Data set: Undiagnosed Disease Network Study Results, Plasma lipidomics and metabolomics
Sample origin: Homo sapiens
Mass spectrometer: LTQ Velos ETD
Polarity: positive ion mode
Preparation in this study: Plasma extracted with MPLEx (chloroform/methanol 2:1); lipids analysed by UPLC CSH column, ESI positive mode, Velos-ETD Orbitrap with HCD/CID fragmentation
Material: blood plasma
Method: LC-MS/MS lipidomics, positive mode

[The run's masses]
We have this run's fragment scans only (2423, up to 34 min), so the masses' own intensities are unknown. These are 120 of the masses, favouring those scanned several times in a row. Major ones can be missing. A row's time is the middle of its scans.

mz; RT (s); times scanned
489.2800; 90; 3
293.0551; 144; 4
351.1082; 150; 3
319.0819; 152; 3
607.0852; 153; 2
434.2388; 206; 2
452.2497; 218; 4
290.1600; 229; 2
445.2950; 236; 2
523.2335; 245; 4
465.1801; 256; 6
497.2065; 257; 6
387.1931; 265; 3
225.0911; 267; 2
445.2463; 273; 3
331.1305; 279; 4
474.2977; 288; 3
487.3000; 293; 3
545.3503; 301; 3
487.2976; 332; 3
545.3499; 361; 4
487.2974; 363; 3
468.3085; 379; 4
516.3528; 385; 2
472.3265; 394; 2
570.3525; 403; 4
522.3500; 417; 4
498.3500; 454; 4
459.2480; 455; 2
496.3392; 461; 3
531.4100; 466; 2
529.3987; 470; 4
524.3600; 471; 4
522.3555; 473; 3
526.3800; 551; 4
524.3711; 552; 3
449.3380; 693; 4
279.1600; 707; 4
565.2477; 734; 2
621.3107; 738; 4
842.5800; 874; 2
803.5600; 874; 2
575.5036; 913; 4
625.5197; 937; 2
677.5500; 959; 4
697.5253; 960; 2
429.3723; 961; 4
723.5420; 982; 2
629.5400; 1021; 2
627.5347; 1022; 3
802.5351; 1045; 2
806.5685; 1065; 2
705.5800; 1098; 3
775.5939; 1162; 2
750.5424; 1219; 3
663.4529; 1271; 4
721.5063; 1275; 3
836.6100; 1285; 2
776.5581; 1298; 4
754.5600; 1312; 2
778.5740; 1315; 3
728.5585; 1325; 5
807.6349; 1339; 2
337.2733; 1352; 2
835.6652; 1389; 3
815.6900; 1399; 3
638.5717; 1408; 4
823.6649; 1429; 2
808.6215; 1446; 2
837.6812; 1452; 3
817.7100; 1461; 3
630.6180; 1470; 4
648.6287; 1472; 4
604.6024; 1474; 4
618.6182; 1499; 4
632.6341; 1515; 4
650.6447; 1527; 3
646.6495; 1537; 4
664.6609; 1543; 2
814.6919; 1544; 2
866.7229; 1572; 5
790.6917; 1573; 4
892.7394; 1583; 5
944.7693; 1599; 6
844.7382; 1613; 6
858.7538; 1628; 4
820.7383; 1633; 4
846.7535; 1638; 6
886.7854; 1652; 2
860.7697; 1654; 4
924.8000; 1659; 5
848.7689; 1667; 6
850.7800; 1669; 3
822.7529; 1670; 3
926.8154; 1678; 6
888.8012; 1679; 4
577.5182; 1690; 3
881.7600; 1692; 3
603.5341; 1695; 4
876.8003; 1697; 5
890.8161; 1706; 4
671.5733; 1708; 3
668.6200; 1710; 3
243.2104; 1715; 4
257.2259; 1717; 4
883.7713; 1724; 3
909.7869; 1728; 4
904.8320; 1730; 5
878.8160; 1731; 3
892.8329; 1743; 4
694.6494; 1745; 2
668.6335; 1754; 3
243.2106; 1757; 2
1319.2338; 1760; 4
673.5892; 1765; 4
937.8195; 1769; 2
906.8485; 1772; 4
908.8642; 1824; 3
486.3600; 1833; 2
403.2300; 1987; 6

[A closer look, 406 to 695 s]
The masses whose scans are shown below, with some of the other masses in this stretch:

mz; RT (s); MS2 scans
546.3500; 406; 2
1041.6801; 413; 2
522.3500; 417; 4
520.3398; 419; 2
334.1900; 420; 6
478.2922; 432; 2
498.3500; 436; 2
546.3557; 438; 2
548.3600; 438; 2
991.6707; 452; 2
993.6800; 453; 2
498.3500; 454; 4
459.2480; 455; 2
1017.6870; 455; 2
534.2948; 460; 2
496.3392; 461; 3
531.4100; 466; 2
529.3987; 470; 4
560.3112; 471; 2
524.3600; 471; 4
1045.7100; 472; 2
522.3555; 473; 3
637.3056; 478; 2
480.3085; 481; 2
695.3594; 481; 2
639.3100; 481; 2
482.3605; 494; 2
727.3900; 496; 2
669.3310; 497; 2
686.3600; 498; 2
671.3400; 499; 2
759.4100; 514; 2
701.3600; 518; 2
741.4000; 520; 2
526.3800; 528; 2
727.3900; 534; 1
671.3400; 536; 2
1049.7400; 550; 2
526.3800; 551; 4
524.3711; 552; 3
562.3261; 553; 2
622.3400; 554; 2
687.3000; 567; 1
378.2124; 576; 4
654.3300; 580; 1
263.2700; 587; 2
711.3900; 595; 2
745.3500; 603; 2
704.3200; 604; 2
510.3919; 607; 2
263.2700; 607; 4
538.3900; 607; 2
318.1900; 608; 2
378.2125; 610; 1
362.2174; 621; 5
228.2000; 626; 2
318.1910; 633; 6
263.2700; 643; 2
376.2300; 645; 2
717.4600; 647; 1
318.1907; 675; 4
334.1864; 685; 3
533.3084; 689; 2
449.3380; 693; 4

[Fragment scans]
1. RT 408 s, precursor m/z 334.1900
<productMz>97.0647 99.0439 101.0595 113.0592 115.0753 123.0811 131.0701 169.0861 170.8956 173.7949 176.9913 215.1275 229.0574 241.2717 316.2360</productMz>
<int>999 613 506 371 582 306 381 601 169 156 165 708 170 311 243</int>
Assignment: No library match. No confident formula. By mass alone: 131.0701 C6H11O3+, 123.0811 C8H11O+, 115.0753 C6H11O2+, 101.0595 C5H9O2+, 99.0439 C5H7O2+, 97.0647 C6H9O+.

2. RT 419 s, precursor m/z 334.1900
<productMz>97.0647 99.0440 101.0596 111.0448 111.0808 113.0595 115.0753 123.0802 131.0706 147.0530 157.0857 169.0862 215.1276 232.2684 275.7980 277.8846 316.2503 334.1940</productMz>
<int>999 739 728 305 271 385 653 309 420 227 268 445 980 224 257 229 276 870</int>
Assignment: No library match. No confident formula. By mass alone: 157.0857 C8H13O3+, 131.0706 C6H11O3+, 115.0753 C6H11O2+, 113.0595 C6H9O2+, 111.0808 C7H11O+, 101.0596 C5H9O2+, 99.0440 C5H7O2+, 97.0647 C6H9O+.

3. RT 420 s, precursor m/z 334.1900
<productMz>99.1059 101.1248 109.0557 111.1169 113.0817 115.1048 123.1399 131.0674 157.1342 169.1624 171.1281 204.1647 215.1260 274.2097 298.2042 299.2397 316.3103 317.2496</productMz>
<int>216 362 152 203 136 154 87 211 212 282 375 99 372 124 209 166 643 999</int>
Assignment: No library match. No confident formula. By mass alone: 157.1342 C8H17N2O+, 113.0817 C4H9N4+, 111.1169 C8H15+.

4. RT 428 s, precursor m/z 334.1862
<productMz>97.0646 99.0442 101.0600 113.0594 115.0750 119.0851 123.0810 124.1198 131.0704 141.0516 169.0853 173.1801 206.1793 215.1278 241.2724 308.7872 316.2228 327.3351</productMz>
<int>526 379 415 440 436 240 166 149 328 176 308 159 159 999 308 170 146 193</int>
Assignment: C15H28NO7+; most likely C15H24O7 as [M+NH4]+. No structure assigned. This scan alone may not settle the call. (p = 0.75).
Peaks: 97.0646 C6H9O+ | 99.0442 C5H7O2+ | 101.0600 C5H9O2+ | 113.0594 C6H9O2+ | 115.0750 C6H11O2+ | 119.0851 C9H11+ | 123.0810 C8H11O+ | 131.0704 C6H11O3+ | 169.0853 C9H13O3+ | 215.1278 C11H19O4+

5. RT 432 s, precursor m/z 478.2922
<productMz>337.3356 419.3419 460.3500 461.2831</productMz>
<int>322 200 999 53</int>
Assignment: Composition C23H45NO7P+; not identified further. This scan alone may not settle the call.

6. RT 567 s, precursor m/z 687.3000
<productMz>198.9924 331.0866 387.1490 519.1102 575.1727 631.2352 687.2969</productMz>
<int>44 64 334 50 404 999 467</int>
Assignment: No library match. Formula candidates: C34H48NaO13+ 0.10.

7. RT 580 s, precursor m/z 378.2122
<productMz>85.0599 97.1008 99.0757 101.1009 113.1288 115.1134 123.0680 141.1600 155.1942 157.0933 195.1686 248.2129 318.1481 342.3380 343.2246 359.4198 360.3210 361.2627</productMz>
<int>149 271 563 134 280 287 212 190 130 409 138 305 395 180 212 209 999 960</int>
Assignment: Best ion formula, uncertain: C17H32NO8+. This scan alone may not settle the call.

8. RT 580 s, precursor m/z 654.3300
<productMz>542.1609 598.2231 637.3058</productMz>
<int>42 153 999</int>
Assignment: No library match. No confident formula. Mass differences fit NH3 to 637.3058.

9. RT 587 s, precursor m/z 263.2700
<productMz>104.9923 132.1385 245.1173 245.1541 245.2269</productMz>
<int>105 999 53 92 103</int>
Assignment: Best ion formula, uncertain: C14H35N2O2+. (p = 0.74).
Peaks: 132.1385 C7H18NO+

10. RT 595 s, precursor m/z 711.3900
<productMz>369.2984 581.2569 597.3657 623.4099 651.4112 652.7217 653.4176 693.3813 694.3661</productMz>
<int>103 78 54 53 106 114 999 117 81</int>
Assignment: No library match. Formula candidates: C43H53F2N4OS+ 0.76. Top candidate: [M+H]+ of C43H52F2N4OS. If C43H53F2N4OS+: peaks explained: 694.3661 C43H50F2N3OS+, 693.3813 C43H51F2N4S+, 651.4112 C43H53F2N2O+, 369.2984 C23H42FS+. Mass differences fit H2O to 693.3813.

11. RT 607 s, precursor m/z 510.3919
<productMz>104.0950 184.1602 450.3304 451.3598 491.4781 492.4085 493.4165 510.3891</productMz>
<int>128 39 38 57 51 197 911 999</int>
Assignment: Best ion formula, uncertain: C26H57NO6P+. This scan alone may not settle the call.

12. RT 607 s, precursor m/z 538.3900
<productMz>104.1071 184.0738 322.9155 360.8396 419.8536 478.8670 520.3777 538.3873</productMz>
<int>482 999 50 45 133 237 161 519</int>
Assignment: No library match. Formula candidates: C34H52NO4+ 0.82. If C34H52NO4+: assigned ions: 520.3777 C34H50NO3+, 104.1071 C5H14NO+.

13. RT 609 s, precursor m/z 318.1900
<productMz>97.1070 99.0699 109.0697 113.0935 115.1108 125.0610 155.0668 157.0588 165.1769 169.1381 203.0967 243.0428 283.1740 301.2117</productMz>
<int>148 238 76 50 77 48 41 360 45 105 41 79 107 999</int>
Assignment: Composition C15H28NO6+; not identified further. This scan alone may not settle the call. Much of the strong signal is not assigned to this ion.

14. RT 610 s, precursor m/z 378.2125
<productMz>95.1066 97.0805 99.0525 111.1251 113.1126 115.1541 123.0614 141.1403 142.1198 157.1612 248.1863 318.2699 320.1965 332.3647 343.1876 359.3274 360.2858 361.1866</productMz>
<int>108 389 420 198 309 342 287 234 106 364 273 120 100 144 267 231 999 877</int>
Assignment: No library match. No confident formula. Mass differences fit NH3 to 361.1866.

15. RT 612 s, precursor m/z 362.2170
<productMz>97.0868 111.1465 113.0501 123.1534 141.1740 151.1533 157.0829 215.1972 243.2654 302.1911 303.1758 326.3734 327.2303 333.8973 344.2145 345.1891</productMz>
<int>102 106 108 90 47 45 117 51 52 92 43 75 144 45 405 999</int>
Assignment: Composition C17H32NO7+; not identified further. This scan alone may not settle the call.

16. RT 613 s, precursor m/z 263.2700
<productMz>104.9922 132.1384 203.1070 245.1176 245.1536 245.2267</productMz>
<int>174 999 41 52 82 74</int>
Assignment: Best ion formula, uncertain: C14H35N2O2+. (p = 0.74).
Peaks: 132.1384 C7H18NO+

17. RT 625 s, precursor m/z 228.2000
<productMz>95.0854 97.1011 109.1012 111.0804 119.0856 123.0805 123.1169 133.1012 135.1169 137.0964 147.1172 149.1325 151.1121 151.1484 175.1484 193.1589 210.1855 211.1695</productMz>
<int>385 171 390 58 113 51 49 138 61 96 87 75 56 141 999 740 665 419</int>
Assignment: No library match. No confident formula.

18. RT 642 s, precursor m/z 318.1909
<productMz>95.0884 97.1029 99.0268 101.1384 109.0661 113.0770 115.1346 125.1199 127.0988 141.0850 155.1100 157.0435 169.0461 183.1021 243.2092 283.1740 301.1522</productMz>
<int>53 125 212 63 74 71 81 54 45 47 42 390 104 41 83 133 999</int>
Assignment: Best ion formula, uncertain: C15H28NO6+.

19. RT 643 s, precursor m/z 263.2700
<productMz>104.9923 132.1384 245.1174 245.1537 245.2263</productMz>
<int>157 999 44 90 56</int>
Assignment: Best ion formula, uncertain: C14H35N2O2+. (p = 0.74).
Peaks: 132.1384 C7H18NO+

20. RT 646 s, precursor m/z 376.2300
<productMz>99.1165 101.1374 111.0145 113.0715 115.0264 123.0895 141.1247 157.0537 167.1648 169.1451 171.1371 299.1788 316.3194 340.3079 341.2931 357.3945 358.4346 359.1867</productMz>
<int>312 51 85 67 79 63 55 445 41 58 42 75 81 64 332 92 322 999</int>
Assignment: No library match. No confident formula. By mass alone: 169.1451 C8H17N4+, 113.0715 C5H9N2O+, 99.1165 C7H15+.

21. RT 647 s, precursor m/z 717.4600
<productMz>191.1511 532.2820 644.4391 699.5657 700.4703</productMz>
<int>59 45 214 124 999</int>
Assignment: Best ion formula, uncertain: C42H61N4O6+. This scan alone may not settle the call. Much of the strong signal is not assigned to this ion.

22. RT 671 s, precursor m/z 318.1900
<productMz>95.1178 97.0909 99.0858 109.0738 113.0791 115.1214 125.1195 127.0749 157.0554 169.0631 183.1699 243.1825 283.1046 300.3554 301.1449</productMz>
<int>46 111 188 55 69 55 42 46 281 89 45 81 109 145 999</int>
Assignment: Composition C15H28NO6+; not identified further. This scan alone may not settle the call. Much of the strong signal is not assigned to this ion.

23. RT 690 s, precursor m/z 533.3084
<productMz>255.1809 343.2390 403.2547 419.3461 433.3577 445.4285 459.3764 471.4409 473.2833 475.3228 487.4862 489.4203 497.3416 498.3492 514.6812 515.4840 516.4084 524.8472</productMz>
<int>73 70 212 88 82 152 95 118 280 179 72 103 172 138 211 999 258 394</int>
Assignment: Best ion formula, uncertain: C28H46NaO8+. This scan alone may not settle the call.

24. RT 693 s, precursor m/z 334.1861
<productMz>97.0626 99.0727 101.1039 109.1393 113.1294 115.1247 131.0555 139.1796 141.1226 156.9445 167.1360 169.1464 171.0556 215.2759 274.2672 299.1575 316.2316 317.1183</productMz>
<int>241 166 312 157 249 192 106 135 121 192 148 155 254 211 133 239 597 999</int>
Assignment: Composition C15H28NO7+; not identified further. This scan alone may not settle the call.

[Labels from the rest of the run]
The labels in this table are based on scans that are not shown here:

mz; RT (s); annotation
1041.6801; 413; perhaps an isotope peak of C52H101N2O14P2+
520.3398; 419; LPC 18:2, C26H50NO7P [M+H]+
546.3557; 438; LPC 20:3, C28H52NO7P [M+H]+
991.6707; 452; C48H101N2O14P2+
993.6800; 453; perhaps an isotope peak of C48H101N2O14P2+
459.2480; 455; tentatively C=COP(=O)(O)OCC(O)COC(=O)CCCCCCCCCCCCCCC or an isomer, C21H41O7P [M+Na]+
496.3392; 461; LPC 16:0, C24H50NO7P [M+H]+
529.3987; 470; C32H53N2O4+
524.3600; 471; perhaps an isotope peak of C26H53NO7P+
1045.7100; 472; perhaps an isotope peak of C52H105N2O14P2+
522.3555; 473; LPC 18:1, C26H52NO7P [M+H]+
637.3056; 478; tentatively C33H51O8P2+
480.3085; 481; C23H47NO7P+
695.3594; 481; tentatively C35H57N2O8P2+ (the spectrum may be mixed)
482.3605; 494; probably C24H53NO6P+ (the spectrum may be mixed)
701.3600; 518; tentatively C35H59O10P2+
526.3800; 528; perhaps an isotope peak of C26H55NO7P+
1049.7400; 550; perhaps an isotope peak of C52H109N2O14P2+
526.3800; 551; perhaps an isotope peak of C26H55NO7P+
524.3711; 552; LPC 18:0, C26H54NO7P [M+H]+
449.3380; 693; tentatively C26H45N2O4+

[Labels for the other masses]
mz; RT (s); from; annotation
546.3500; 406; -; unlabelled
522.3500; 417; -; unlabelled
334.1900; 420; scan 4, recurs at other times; probably C15H24O7 [M+NH4]+ (perhaps background, or a peak's tail)
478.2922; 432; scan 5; probably C23H45NO7P+
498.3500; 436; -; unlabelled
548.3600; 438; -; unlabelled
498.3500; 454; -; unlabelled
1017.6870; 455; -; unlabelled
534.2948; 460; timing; probably [M+K]+ of the molecule that gives 496.3392 (LPC 16:0)
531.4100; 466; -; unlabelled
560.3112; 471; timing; probably [M+K]+ of the molecule that gives 522.3555 (LPC 18:1)
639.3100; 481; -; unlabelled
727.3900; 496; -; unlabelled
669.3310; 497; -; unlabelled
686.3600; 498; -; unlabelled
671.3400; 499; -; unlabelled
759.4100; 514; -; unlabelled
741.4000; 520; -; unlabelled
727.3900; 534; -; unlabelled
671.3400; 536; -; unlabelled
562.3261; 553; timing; probably [M+K]+ of the molecule that gives 524.3711 (LPC 18:0)
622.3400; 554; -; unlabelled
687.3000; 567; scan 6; unlabelled
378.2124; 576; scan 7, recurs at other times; tentatively C17H32NO8+ (perhaps background, or a peak's tail)
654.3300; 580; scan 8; unlabelled
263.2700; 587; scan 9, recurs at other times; tentatively C14H35N2O2+ (perhaps background, or a peak's tail)
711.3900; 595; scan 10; unlabelled
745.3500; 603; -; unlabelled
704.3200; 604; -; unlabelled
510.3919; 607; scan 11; tentatively C26H57NO6P+
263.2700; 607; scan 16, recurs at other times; tentatively C14H35N2O2+ (perhaps background, or a peak's tail)
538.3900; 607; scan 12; unlabelled
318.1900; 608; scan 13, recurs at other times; probably C15H28NO6+ (the spectrum may be mixed) (perhaps background, or a peak's tail)
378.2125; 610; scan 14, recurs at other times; unlabelled (perhaps background, or a peak's tail)
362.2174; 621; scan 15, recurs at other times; probably C17H32NO7+ (perhaps background, or a peak's tail)
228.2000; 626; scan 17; unlabelled
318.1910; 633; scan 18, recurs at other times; tentatively C15H28NO6+ (perhaps background, or a peak's tail)
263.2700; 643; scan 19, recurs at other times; tentatively C14H35N2O2+ (perhaps background, or a peak's tail)
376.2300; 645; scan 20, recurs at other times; unlabelled (perhaps background, or a peak's tail)
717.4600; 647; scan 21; tentatively C42H61N4O6+ (the spectrum may be mixed)
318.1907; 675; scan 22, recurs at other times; probably C15H28NO6+ (the spectrum may be mixed) (perhaps background, or a peak's tail)
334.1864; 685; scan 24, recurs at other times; probably C15H28NO7+ (perhaps background, or a peak's tail)
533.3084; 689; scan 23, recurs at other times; tentatively C28H46NaO8+ (perhaps background, or a peak's tail)

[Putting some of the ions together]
- At 461 s, 2 masses probably come from one molecule, LPC 16:0 (C24H50NO7P): 496.3392 [M+H]+ and 534.2948 [M+K]+.
- At 473 s, 2 masses probably come from one molecule, LPC 18:1 (C26H52NO7P): 522.3555 [M+H]+ and 560.3112 [M+K]+.
- At 552 s, 2 masses probably come from one molecule, LPC 18:0 (C26H54NO7P): 524.3711 [M+H]+ and 562.3261 [M+K]+.